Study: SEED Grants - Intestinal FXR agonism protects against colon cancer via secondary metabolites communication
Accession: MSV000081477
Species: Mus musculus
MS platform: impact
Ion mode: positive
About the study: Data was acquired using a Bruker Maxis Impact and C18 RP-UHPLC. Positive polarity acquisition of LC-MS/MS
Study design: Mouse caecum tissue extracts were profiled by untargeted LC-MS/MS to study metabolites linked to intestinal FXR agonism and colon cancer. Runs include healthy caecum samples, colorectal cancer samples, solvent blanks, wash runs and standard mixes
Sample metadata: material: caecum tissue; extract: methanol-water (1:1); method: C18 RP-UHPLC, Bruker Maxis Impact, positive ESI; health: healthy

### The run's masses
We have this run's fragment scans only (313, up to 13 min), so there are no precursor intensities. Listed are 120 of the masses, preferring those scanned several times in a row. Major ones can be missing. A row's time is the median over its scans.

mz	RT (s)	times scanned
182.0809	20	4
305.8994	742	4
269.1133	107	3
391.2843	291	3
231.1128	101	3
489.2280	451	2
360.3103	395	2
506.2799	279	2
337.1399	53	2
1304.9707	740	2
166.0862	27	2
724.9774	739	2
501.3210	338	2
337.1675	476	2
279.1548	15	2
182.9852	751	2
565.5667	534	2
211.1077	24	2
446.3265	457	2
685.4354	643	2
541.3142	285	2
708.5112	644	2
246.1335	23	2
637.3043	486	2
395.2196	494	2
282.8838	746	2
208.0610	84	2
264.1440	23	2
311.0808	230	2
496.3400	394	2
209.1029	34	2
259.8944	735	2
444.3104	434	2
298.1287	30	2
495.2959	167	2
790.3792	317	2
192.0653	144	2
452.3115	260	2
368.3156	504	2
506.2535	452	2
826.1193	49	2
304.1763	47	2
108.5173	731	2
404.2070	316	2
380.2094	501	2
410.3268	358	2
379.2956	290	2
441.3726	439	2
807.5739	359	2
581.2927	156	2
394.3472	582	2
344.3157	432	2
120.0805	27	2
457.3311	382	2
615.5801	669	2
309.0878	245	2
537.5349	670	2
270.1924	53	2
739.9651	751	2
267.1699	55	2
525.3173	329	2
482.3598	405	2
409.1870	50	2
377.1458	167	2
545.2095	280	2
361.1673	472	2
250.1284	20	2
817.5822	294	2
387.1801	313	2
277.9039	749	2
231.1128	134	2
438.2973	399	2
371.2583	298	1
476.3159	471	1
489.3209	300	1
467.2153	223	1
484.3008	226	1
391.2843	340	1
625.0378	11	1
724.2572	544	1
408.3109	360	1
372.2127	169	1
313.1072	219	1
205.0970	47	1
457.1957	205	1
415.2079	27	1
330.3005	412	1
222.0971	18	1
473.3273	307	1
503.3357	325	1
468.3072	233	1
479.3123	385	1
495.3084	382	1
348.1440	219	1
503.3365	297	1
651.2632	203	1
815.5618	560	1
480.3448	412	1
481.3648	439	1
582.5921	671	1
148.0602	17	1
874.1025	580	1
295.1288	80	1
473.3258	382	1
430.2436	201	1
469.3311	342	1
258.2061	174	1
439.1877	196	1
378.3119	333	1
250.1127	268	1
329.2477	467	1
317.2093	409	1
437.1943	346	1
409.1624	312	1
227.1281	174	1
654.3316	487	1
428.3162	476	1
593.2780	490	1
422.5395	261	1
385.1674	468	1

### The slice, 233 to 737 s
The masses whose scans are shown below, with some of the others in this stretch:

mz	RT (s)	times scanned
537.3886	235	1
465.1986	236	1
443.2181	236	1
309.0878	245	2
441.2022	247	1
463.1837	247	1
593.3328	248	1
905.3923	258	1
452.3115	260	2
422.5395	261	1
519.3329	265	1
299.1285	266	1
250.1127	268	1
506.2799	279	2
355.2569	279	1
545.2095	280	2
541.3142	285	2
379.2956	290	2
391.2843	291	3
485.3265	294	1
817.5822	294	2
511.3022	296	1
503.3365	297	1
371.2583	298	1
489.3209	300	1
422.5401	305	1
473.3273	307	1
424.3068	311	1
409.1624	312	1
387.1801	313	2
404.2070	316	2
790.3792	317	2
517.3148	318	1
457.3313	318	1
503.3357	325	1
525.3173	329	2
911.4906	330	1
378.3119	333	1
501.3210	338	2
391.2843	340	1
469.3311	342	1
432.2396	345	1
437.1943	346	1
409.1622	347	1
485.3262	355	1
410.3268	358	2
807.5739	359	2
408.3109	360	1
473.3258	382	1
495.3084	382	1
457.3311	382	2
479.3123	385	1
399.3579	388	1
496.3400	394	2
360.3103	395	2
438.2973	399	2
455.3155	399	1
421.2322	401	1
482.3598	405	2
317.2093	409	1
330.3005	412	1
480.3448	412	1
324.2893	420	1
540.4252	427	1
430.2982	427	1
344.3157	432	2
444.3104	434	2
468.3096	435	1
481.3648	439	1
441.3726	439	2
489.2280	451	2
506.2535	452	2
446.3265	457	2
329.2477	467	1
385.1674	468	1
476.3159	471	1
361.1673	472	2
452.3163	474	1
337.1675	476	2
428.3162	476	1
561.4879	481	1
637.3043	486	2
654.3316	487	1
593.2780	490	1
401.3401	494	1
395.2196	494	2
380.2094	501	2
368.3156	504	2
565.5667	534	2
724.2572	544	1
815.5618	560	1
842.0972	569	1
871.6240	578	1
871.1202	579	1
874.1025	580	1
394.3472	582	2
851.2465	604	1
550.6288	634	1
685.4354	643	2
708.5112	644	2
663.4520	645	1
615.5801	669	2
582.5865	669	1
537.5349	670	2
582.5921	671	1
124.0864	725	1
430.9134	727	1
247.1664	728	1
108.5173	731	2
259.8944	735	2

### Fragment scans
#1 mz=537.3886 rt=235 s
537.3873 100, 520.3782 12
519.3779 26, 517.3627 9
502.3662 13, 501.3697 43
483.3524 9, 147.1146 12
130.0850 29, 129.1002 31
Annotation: Ion formula C30H53N2O6+; adduct and structure open.

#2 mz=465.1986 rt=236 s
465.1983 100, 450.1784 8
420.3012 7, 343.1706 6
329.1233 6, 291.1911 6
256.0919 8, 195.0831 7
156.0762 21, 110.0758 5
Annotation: Ion formula probably C24H30N2NaO6+. This ion alone may not settle the call.

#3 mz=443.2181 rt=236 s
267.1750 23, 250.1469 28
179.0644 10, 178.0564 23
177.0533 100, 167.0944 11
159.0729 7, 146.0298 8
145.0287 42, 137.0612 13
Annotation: Ion formula probably C24H31N2O6+.

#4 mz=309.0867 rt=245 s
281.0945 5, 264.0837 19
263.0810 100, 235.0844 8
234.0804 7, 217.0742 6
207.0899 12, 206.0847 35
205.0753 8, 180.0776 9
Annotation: Ion C17H13N2O4+, likely [M+H]+ of C17H12N2O4; structure open. This scan alone may not settle the call.
Chance of each structure for C17H12N2O4 [M+H]+: Flazin, O=C(O)c1cc2c([nH]c3ccccc32)c(-c2ccc(CO)o2)n1: 0.38; Chaetominedione, O=c1[nH]c(O)c2cc3ccccc3nc2c1-c1ccc(CO)o1: 0.07; none of these: 0.55
Peak assignments: m/z 205.0753 C14H9N2+; m/z 263.0810 C16H11N2O2+ (CH2O2 lost)

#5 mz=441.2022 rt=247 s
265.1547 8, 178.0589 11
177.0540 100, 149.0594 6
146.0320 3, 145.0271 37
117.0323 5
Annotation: Diferuloyl putrescine, COc1cc(C=CC(=O)NCCCCNC(=O)C=Cc2ccc(O)c(OC)c2)ccc1O; C24H28N2O6, [M+H]+. No standard was run. Likely class: Cinnamic acids and derivatives.
Chance of each structure for C24H28N2O6 [M+H]+: Diferuloyl putrescine, COc1cc(C=CC(=O)NCCCCNC(=O)C=Cc2ccc(O)c(OC)c2)ccc1O: 0.91; none of these: 0.09
Peak assignments: m/z 149.0594 C9H9O2+ (*C=Cc1ccc(O)c(OC)c1); m/z 177.0540 C10H9O3+ feruloyl acylium; m/z 265.1547 C14H21N2O3+ (*NCCCCNC(=O)C=Cc1ccc(O)c(OC)c1)

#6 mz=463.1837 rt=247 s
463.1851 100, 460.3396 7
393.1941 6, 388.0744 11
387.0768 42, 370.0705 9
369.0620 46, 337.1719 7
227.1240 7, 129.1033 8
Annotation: Appears at about the same time as scan 5, and the two masses fit one molecule, C24H28N2O6, as [M+H]+ there and [M+Na]+ here. That would make the ion C24H28N2NaO6+.

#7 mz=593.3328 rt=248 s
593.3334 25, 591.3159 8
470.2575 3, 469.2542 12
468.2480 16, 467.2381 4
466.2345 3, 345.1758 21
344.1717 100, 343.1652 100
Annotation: Ion C33H45N4O6+, likely [M+H]+ of C33H44N4O6; structure open. Likely class: Tetrapyrroles and derivatives.
Chance of each structure for C33H44N4O6 [M+H]+: CCC1=C(C)C(=O)NC1CC1=NC(=Cc2[nH]c(CC3NC(=O)C(CC)C3C)c(C)c2CCC(=O)O)C(CCC(=O)O)=C1C (in silico): 0.12; CCC=C(C)C(Cc1[nH]c(C=C2N=C(CC3NC(=O)C(C)=C3CC)C(C)=C2CCC(=O)O)c(CCC(=O)O)c1C)NC=O: 0.04; none of these: 0.84
Peak assignments: m/z 343.1652 C19H23N2O4+; m/z 344.1717 C19H24N2O4+•; m/z 468.2480 C26H34N3O5+; m/z 593.3334 precursor

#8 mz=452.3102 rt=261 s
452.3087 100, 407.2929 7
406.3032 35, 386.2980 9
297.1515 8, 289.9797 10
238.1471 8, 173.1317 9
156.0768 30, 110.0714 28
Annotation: Ion formula C24H42N3O5+; adduct and structure open. This scan alone may not settle the call.

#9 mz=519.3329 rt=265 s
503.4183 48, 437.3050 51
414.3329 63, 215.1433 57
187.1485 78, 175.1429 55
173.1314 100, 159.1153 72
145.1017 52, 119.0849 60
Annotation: Ion formula probably C30H47O7+.

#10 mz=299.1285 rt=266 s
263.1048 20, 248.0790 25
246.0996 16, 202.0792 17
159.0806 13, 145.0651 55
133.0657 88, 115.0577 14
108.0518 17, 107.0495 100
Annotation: Ion formula C18H19O4+; adduct and structure open. This scan alone may not settle the call.

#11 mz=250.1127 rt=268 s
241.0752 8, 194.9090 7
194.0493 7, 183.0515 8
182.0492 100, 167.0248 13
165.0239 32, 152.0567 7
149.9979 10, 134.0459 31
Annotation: Ion formula probably C11H16N5S+. This scan alone may not settle the call.
Chance of each structure for C11H15N5S [M+H]+: N-(3-methylbut-2-enyl)-2-methylsulfanyl-7H-purin-6-amine, CSc1nc(NCC=C(C)C)c2[nH]cnc2n1: 0.26; none of these: 0.74
Peak assignments: m/z 134.0459 C5H4N5+; m/z 167.0248 C5H5N5S+•; m/z 182.0492 C6H8N5S+ (C5H8 lost); m/z 194.0493 C7H8N5S+ (C4H8 lost)

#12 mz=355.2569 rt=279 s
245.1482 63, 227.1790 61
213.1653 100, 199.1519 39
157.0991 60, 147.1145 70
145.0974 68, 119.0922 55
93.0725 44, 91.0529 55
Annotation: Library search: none. No confident formula. Low-mass fragments fit 145.0974 C6H13N2O2+.

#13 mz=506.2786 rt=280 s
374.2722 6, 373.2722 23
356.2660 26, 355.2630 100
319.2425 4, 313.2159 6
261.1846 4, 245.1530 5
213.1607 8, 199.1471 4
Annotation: Ion formula C24H44NO8S+; adduct and structure open. This scan alone may not settle the call.

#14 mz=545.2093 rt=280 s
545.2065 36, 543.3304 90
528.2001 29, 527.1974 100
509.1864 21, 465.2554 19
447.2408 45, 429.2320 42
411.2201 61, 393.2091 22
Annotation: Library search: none. No confident formula. Precursor loses H2O to 527.1974, 2 H2O to 509.1864.

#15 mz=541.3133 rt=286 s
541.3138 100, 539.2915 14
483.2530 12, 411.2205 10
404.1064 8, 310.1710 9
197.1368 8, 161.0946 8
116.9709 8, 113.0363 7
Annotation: Ion formula probably C30H46NaO7+. This ion alone may not settle the call.

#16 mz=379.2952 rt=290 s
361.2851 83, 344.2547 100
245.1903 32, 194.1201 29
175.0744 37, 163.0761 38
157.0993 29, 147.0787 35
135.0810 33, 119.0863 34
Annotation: Ion formula probably C22H39N2O3+.

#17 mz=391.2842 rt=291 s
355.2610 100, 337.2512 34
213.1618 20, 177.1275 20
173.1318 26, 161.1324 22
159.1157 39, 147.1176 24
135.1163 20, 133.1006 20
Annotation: Ion C24H39O4+, likely [M+H]+ of C24H38O4; structure open. Likely class: Steroids and steroid derivatives.
Chance of each structure: CC(CCC(=O)O)C1CCC2C3CC(=O)C4CC(O)CCC4(C)C3CCC12C as [M+H]+: 0.16; 3beta,7beta-Dihydroxychol-5-en-24-oic Acid, CC(CCC(=O)O)C1CCC2C3C(O)C=C4CC(O)CCC4(C)C3CCC12C as [M+H]+: 0.06; Muricholic acid, CC(CCC(=O)O)C1CCC2C3C(O)C(O)C4CC(O)CCC4(C)C3CCC12C as [M+H-H2O]+: 0.04; 12alpha-hydroxy-3-oxo-5beta-cholan-24-oate, CC(CCC(=O)O)C1CCC2C3CCC4CC(=O)CCC4(C)C3CC(O)C12C as [M+H]+: 0.04; none of these: 0.70
Peak assignments: m/z 133.1006 C10H13+; m/z 135.1163 C10H15+; m/z 147.1176 C11H15+; m/z 159.1157 C12H15+; m/z 161.1324 C12H17+; m/z 173.1318 C13H17+; m/z 177.1275 C12H17O+; m/z 337.2512 C24H33O+ (3 H2O lost)

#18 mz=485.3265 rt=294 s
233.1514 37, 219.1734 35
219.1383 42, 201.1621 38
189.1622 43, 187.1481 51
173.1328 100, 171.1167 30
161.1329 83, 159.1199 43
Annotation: Ion C30H45O5+, likely [M+H]+ of C30H44O5; structure open.

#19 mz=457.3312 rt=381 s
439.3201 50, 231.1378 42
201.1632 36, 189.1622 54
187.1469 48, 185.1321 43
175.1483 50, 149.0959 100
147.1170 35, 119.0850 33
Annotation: Ion C29H45O4+, likely [M+H]+ of C29H44O4; structure open.
Chance of each structure for C29H44O4 [M+H]+: 30-Norhederagenin, C=C1CCC2(C(=O)O)CCC3(C)C(=CCC4C5(C)CCC(O)C(C)(CO)C5CCC43C)C2C1: 0.11; CC(C)=CCCC1=C2C(CC3(C)C2CC(O)C2C4(C)CCC(O)C(C)C4CCC23C)OC1=O: 0.04; none of these: 0.85
Peak assignments: m/z 119.0850 C9H11+; m/z 147.1170 C11H15+; m/z 149.0959 C10H13O+; m/z 175.1483 C13H19+; m/z 185.1321 C14H17+; m/z 187.1469 C14H19+; m/z 201.1632 C15H21+; m/z 231.1378 C15H19O2+; m/z 439.3201 C29H43O3+ (H2O lost)

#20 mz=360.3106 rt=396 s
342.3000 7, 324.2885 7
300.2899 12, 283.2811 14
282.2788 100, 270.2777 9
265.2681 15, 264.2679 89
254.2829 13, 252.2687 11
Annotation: A weak lead: Cer 20:0;O3, C20H41NO4, [M+H]+.
Peak assignments: m/z 252.2687 C17H34N+; m/z 254.2829 C17H36N+; m/z 264.2679 C18H34N+; m/z 270.2777 C17H36NO+ (C3H6O3 lost); m/z 282.2788 C18H36NO+ (C2H6O3 lost); m/z 300.2899 C18H38NO2+ (C2H4O2 lost); m/z 324.2885 C20H38NO2+ (2 H2O lost); m/z 342.3000 C20H40NO3+ (H2O lost)

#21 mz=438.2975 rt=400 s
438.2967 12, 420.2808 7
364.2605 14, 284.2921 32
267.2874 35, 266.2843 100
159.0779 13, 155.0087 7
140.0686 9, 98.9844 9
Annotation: Likely the lipid LPE O-16:1 (C21H44NO6P, [M+H]+). This scan alone may not settle the call.
Peak assignments: m/z 98.9844 H4O4P+; m/z 266.2843 C18H36N+; m/z 364.2605 C18H39NO4P+ (C3H6O2 lost); m/z 438.2967 precursor

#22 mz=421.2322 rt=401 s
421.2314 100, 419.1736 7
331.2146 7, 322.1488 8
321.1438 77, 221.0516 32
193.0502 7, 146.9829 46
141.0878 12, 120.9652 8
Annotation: Tentatively Tri(butoxyethyl)phosphate, CCCCOCCOP(=O)(OCCOCCCC)OCCOCCCC (C18H39O7P, [M+Na]+). Likely class: Organic phosphoric acids and derivatives.
Chance of each structure for C18H39O7P [M+Na]+: Tri(butoxyethyl)phosphate, CCCCOCCOP(=O)(OCCOCCCC)OCCOCCCC: 0.63; none of these: 0.37
Peak assignments: m/z 141.0878 C6H14NaO2+; m/z 321.1438 C12H27NaO6P+; m/z 421.2314 precursor

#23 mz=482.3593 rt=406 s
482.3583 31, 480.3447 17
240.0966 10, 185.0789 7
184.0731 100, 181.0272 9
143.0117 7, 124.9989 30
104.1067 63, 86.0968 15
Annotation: Likely the lipid LPC O-16:0 (C24H52NO6P, [M+H]+).
Peak assignments: m/z 86.0968 C5H12N+; m/z 104.1067 C5H14NO+; m/z 124.9989 C2H6O4P+; m/z 184.0731 C5H15NO4P+; m/z 482.3583 precursor

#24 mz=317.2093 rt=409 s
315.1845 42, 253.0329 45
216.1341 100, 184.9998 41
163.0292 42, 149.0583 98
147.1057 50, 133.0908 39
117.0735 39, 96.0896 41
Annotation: Ion formula probably C18H30NaO3+. This scan alone may not settle the call.

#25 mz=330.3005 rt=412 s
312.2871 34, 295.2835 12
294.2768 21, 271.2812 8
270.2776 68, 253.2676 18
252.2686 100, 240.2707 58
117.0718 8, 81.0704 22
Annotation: Ion formula C19H40NO3+; adduct and structure open. This scan alone may not settle the call.
Peak assignments: m/z 81.0704 C6H9+; m/z 252.2686 C17H34N+ (C2H6O3 lost); m/z 270.2776 C17H36NO+ (C2H4O2 lost)

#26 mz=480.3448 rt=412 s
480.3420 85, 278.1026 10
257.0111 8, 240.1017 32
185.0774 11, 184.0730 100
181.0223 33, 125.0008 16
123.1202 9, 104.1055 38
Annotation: Ion C24H51NO6P+, likely [M+H]+ of C24H50NO6P; structure open.

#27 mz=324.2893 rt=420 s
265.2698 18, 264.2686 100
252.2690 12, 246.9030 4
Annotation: Ion formula C20H38NO2+; adduct and structure open. This scan alone may not settle the call.
Peak assignments: m/z 252.2690 C17H34N+ (C3H4O2 lost); m/z 264.2686 C18H34N+ (C2H4O2 lost)

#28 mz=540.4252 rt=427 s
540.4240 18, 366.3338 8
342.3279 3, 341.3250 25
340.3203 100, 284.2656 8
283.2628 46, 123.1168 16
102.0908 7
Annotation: Ion C31H58NO6+, likely [M+H]+ of C31H57NO6; structure open. Likely class: Fatty Acyls.
Chance of each structure for C31H57NO6 [M+H]+: CCCCCCCCCCCCCCCC(=O)OCCN1C(C)(C)CC(OC(=O)CCC(=O)O)CC1(C)C (in silico): 0.23; none of these: 0.77
Peak assignments: m/z 102.0908 C5H12NO+; m/z 123.1168 C9H15+; m/z 283.2628 C18H35O2+; m/z 340.3203 C21H42NO2+; m/z 540.4240 precursor

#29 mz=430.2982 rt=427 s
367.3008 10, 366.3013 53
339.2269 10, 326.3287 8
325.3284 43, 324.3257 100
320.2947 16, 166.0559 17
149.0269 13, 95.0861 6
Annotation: Ion formula probably C23H44NO4S+.
Peak assignments: m/z 95.0861 C7H11+; m/z 149.0269 C5H9O3S+; m/z 320.2947 C21H38NO+; m/z 324.3257 C21H42NO+

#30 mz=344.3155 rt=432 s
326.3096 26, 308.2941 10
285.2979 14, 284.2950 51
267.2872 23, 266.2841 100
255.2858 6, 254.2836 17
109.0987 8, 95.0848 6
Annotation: A weak lead: Cer 20:0;O2, C20H41NO3, [M+H]+. This scan alone may not settle the call.
Peak assignments: m/z 95.0848 C7H11+; m/z 254.2836 C17H36N+ (C3H6O3 lost); m/z 266.2841 C18H36N+ (C2H6O3 lost); m/z 284.2950 C18H38NO+ (C2H4O2 lost); m/z 308.2941 C20H38NO+ (2 H2O lost)

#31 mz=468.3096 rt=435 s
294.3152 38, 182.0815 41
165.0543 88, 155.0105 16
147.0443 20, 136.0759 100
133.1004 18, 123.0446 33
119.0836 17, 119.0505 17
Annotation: A weak lead: FA 20:4 amide of tyrosine, C29H41NO4, [M+H]+.
Peak assignments: m/z 123.0446 C7H7O2+; m/z 133.1004 C10H13+; m/z 136.0759 C8H10NO+; m/z 147.0443 C9H7O2+; m/z 165.0543 C9H9O3+; m/z 182.0815 C9H12NO3+

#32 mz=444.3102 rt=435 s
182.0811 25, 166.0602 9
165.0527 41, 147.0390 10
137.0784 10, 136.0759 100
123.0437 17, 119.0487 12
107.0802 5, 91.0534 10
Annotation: A weak lead: FA 18:2 amide of tyrosine, C27H41NO4, [M+H]+.
Peak assignments: m/z 91.0534 C7H7+; m/z 119.0487 C8H7O+; m/z 123.0437 C7H7O2+; m/z 136.0759 C8H10NO+; m/z 182.0811 C9H12NO3+

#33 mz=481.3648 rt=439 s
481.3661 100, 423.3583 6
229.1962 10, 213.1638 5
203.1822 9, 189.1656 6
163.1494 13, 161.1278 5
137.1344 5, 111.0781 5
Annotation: Ion formula C30H50NaO3+; adduct and structure open. This scan alone may not settle the call.

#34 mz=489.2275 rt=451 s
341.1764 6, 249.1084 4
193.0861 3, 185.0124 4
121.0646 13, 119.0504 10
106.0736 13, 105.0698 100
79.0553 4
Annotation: Ion formula probably C30H33O6+. This ion alone may not settle the call.
Peak assignments: m/z 105.0698 C8H9+; m/z 121.0646 C8H9O+

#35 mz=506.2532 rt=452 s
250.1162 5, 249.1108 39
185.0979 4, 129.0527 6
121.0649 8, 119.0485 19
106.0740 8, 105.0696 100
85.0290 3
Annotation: [M+NH4]+ of C30H32O6; a weak lead is Cc1ccc(C2OCC(C3OC(c4ccc(C)cc4)OC4COC(c5ccc(C)cc5)OC43)O2)cc1 or something close to it.
Chance of each structure for C30H32O6 [M+NH4]+: Cc1ccc(C2OCC(C3OC(c4ccc(C)cc4)OC4COC(c5ccc(C)cc5)OC43)O2)cc1: 0.19; none of these: 0.81
Peak assignments: m/z 105.0696 C8H9+; m/z 119.0485 C8H7O+; m/z 121.0649 C8H9O+; m/z 249.1108 C14H17O4+

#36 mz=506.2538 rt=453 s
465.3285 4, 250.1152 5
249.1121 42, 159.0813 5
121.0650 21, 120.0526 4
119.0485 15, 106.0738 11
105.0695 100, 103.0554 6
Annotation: [M+NH4]+ of C30H32O6; a weak lead is Cc1ccc(C2OCC(C3OC(c4ccc(C)cc4)OC4COC(c5ccc(C)cc5)OC43)O2)cc1 or something close to it.
Chance of each structure for C30H32O6 [M+NH4]+: Cc1ccc(C2OCC(C3OC(c4ccc(C)cc4)OC4COC(c5ccc(C)cc5)OC43)O2)cc1: 0.19; none of these: 0.81
Peak assignments: m/z 105.0695 C8H9+; m/z 119.0485 C8H7O+; m/z 121.0650 C8H9O+; m/z 249.1121 C14H17O4+

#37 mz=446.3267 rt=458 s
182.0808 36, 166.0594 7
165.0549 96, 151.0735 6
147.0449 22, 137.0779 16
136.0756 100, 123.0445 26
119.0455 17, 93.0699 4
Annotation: Ion formula C27H44NO4+; adduct and structure open. This scan alone may not settle the call.
Peak assignments: m/z 93.0699 C7H9+; m/z 123.0445 C7H7O2+; m/z 136.0756 C8H10NO+; m/z 165.0549 C9H9O3+; m/z 182.0808 C9H12NO3+

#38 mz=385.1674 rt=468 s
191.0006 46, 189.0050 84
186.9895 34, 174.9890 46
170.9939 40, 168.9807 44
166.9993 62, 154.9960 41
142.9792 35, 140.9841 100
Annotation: Likely metal adduct ion.

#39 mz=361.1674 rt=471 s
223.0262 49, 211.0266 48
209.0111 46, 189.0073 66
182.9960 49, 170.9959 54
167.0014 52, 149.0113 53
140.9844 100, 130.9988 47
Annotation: Likely metal adduct ion.

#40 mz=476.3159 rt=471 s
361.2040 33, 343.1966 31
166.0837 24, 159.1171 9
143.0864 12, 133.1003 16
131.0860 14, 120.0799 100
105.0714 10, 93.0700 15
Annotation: Ion C31H42NO3+, likely [M+H]+ of C31H41NO3; structure open. Likely class: Carboxylic acids and derivatives.
Peak assignments: m/z 93.0700 C7H9+; m/z 120.0799 C8H10N+; m/z 131.0860 C10H11+; m/z 133.1003 C10H13+; m/z 159.1171 C12H15+; m/z 361.2040 C24H27NO2+•

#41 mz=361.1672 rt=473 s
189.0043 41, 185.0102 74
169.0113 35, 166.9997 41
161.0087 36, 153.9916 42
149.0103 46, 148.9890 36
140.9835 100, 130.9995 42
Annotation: Likely metal adduct ion. This scan alone may not settle the call.

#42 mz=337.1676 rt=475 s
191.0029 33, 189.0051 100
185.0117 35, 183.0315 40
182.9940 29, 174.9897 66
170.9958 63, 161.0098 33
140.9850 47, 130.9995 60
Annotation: Likely metal adduct ion.

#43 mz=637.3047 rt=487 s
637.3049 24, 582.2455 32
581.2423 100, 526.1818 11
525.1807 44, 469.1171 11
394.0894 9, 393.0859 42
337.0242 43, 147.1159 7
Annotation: Ion formula probably C33H51O8P2+.
Chance of each structure for C33H50O8P2 [M+H]+: CC(C)(C)c1ccc(OP2(=O)OCC3(CO2)COP(=O)(Oc2ccc(C(C)(C)C)cc2C(C)(C)C)OC3)c(C(C)(C)C)c1: 0.47; none of these: 0.53
Peak assignments: m/z 147.1159 C11H15+; m/z 393.0859 C15H23O8P2+; m/z 469.1171 C21H27O8P2+; m/z 525.1807 C25H35O8P2+; m/z 581.2423 C29H43O8P2+ (C4H8 lost); m/z 637.3049 precursor

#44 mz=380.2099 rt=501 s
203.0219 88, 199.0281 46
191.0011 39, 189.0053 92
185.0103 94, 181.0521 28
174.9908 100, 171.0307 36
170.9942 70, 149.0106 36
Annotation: Likely metal adduct ion.

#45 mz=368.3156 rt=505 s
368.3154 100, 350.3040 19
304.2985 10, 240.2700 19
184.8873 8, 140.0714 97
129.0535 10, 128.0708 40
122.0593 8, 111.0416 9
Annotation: Ion formula probably C22H42NO3+. This scan alone may not settle the call.

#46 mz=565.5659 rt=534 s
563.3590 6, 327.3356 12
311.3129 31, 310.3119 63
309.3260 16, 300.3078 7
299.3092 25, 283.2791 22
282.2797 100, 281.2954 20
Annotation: [M+H]+ of C36H72N2O2; probably N-[2-(hexadecanoylamino)ethyl]octadecanamide, CCCCCCCCCCCCCCCCCC(=O)NCCNC(=O)CCCCCCCCCCCCCCC or a near isomer. Likely class: Fatty Acyls. This scan alone may not settle the call.
Peak assignments: m/z 281.2954 C18H37N2+; m/z 282.2797 C18H36NO+; m/z 309.3260 C20H41N2+; m/z 327.3356 C20H43N2O+

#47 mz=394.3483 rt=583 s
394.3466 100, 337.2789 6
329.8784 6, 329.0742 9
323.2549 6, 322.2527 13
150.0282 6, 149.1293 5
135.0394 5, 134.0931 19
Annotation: Ion formula C28H44N+; adduct and structure open. This scan alone may not settle the call.

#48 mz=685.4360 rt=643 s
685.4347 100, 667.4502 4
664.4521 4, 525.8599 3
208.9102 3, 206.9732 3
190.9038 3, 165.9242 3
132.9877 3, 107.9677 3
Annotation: Ion formula probably C42H63NaO4P+. This scan alone may not settle the call.

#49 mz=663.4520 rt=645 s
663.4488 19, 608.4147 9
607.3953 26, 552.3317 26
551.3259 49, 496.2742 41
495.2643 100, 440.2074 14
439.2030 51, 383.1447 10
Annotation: Likely Tris(2,4-di-tert-butylphenyl)phosphate, CC(C)(C)c1ccc(OP(=O)(Oc2ccc(C(C)(C)C)cc2C(C)(C)C)Oc2ccc(C(C)(C)C)cc2C(C)(C)C)c(C(C)(C)C)c1 (C42H63O4P, [M+H]+). Likely class: Organic phosphoric acids and derivatives.
Chance of each structure for C42H63O4P [M+H]+: Tris(2,4-di-tert-butylphenyl)phosphate, CC(C)(C)c1ccc(OP(=O)(Oc2ccc(C(C)(C)C)cc2C(C)(C)C)Oc2ccc(C(C)(C)C)cc2C(C)(C)C)c(C(C)(C)C)c1: 0.82; none of these: 0.18
Peak assignments: m/z 439.2030 C26H32O4P+; m/z 495.2643 C30H40O4P+; m/z 496.2742 C30H41O4P+•; m/z 551.3259 C34H48O4P+; m/z 663.4488 precursor

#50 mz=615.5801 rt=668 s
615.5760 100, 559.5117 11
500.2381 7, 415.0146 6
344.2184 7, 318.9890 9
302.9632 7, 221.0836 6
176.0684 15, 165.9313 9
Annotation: Ion formula C38H76N2NaO2+; adduct and structure open. This ion alone may not settle the call.

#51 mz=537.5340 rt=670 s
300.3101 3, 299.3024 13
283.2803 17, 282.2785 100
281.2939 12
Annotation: Ion C34H69N2O2+, likely [M+H]+ of C34H68N2O2; structure open. This scan alone may not settle the call.
Chance of each structure for C34H68N2O2 [M+H]+: N-[2-(hexadecanoylamino)ethyl]hexadecanamide, CCCCCCCCCCCCCCCC(=O)NCCNC(=O)CCCCCCCCCCCCCCC: 0.45; none of these: 0.55
Peak assignments: m/z 281.2939 C18H37N2+; m/z 282.2785 C18H36NO+

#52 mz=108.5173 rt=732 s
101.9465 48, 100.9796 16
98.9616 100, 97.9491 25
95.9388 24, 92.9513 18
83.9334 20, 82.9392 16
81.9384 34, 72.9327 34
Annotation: Likely inorganic or metal-containing ion. This scan alone may not settle the call.

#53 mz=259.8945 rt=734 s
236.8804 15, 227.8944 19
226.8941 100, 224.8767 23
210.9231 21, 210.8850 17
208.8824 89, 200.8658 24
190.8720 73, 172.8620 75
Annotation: Likely inorganic or metal-containing ion.

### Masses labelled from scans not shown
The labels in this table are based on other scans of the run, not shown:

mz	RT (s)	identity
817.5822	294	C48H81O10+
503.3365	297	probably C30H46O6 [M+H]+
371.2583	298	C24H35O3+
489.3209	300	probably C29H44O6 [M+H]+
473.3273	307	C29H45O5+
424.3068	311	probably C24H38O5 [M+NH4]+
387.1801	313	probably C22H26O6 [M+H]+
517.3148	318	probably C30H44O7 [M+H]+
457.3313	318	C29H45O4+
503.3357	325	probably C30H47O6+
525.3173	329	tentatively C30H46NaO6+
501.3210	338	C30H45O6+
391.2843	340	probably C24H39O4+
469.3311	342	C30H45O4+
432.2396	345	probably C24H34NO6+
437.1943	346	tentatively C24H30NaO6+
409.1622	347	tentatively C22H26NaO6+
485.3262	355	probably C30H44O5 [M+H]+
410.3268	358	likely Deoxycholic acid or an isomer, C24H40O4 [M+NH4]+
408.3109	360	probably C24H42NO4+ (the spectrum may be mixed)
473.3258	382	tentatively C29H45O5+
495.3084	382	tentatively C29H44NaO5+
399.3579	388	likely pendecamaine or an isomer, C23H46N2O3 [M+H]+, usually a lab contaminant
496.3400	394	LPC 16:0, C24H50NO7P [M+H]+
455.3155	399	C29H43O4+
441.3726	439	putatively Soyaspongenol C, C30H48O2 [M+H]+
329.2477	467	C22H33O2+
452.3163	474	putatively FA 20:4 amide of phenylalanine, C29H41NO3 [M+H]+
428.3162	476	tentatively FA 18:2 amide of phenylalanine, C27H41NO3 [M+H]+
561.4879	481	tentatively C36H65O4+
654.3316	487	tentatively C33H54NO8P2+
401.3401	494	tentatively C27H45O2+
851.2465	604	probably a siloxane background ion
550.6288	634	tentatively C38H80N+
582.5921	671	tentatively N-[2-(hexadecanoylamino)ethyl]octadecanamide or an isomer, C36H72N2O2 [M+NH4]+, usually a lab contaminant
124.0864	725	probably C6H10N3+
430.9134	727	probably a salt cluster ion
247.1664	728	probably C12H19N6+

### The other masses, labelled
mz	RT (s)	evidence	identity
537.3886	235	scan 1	probably C30H53N2O6+
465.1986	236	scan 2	tentatively C24H30N2NaO6+
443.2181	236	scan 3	tentatively C24H31N2O6+
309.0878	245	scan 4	probably C17H12N2O4 [M+H]+
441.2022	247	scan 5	Diferuloyl putrescine, C24H28N2O6 [M+H]+
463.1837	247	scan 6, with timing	probably [M+Na]+ of the molecule that gives 441.2022 (Diferuloyl putrescine)
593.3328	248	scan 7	probably C33H44N4O6 [M+H]+
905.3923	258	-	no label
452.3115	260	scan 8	probably C24H42N3O5+
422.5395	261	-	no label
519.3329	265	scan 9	tentatively C30H47O7+
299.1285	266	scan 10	probably C18H19O4+
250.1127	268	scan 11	tentatively C11H16N5S+
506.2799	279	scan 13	probably C24H44NO8S+
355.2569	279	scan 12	no label
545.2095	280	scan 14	no label
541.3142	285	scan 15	tentatively C30H46NaO7+
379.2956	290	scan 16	tentatively C22H39N2O3+
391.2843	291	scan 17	probably C24H38O4 [M+H]+
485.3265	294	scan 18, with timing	probably [M+H-H2O]+ of the molecule that gives 503.3365 (C30H46O6)
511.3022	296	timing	probably [M+Na]+ of the molecule that gives 489.3209 (C29H44O6)
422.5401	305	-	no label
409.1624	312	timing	probably [M+Na]+ of the molecule that gives 387.1801 (C22H26O6)
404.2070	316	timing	probably [M+NH4]+ of the molecule that gives 387.1801 (C22H26O6)
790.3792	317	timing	probably [2M+NH4]+ of the molecule that gives 387.1801 (C22H26O6)
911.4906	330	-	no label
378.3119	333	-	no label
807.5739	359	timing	probably [2M+Na]+ of the molecule that gives 410.3268 (likely Deoxycholic acid or an isomer)
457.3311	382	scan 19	probably C29H44O4 [M+H]+
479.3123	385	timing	probably [M+Na]+ of the molecule that gives 457.3311 (C29H44O4)
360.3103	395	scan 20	tentatively Cer 20:0;O3, C20H41NO4 [M+H]+
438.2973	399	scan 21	likely LPE O-16:1, C21H44NO6P [M+H]+
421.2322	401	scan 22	tentatively Tri(butoxyethyl)phosphate, C18H39O7P [M+Na]+, usually a lab contaminant
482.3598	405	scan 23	likely LPC O-16:0, C24H52NO6P [M+H]+
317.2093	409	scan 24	tentatively C18H30NaO3+
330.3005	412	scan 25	probably C19H40NO3+
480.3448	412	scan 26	probably C24H50NO6P [M+H]+
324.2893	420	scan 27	probably C20H38NO2+
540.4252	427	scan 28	probably C31H57NO6 [M+H]+
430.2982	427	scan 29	tentatively C23H44NO4S+
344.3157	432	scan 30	tentatively Cer 20:0;O2, C20H41NO3 [M+H]+
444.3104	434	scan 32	tentatively FA 18:2 amide of tyrosine, C27H41NO4 [M+H]+
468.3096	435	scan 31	tentatively FA 20:4 amide of tyrosine, C29H41NO4 [M+H]+
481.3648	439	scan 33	probably C30H50NaO3+
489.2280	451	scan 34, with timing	probably [M+H]+ of the molecule that gives 506.2535 (C30H32O6), usually a lab contaminant
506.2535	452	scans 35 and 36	tentatively Cc1ccc(C2OCC(C3OC(c4ccc(C)cc4)OC4COC(c5ccc(C)cc5)OC43)O2)cc1 or an isomer, C30H32O6 [M+NH4]+, usually a lab contaminant
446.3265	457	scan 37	probably C27H44NO4+
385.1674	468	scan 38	probably a metal adduct ion
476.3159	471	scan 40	probably C31H41NO3 [M+H]+
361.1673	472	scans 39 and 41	probably a metal adduct ion
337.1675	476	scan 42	probably a metal adduct ion
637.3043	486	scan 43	tentatively C33H51O8P2+
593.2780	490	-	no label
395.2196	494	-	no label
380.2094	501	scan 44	probably a metal adduct ion
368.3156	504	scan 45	tentatively C22H42NO3+
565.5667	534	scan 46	likely N-[2-(hexadecanoylamino)ethyl]octadecanamide or an isomer, C36H72N2O2 [M+H]+, usually a lab contaminant
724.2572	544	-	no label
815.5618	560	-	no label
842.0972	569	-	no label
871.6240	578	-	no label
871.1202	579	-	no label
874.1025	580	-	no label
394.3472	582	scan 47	probably C28H44N+
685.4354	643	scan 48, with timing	probably [M+Na]+ of the molecule that gives 663.4520 (likely Tris(2,4-di-tert-butylphenyl)phosphate), usually a lab contaminant
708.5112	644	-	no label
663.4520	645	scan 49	likely Tris(2,4-di-tert-butylphenyl)phosphate, C42H63O4P [M+H]+, usually a lab contaminant
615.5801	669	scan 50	probably C38H76N2NaO2+
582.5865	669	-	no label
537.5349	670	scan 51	probably C34H68N2O2 [M+H]+
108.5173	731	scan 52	probably an inorganic or metal-containing ion
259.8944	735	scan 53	probably an inorganic or metal-containing ion

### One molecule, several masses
- At 247 s, 2 masses probably come from one molecule, Diferuloyl putrescine (C24H28N2O6): 441.2022 [M+H]+ and 463.1837 [M+Na]+.
- At 297 s, 2 masses probably come from one molecule, C30H46O6: 503.3365 [M+H]+ and 485.3265 [M+H-H2O]+.
- At 300 s, 2 masses probably come from one molecule, C29H44O6: 489.3209 [M+H]+ and 511.3022 [M+Na]+.
- At 313 s, 4 masses probably come from one molecule, C22H26O6: 387.1801 [M+H]+, 409.1624 [M+Na]+, 404.2070 [M+NH4]+ and 790.3792 [2M+NH4]+.
- At 358 s, 2 masses probably come from one molecule, likely Deoxycholic acid or an isomer (C24H40O4): 410.3268 [M+NH4]+ and 807.5739 [2M+Na]+.
- At 382 s, 2 masses probably come from one molecule, C29H44O4: 457.3311 [M+H]+ and 479.3123 [M+Na]+.
- At 452 s, 2 masses probably come from one molecule, tentatively Cc1ccc(C2OCC(C3OC(c4ccc(C)cc4)OC4COC(c5ccc(C)cc5)OC43)O2)cc1 or an isomer (C30H32O6), usually a lab contaminant: 506.2535 [M+NH4]+ and 489.2280 [M+H]+.
- At 645 s, 2 masses probably come from one molecule, likely Tris(2,4-di-tert-butylphenyl)phosphate (C42H63O4P), usually a lab contaminant: 663.4520 [M+H]+ and 685.4354 [M+Na]+.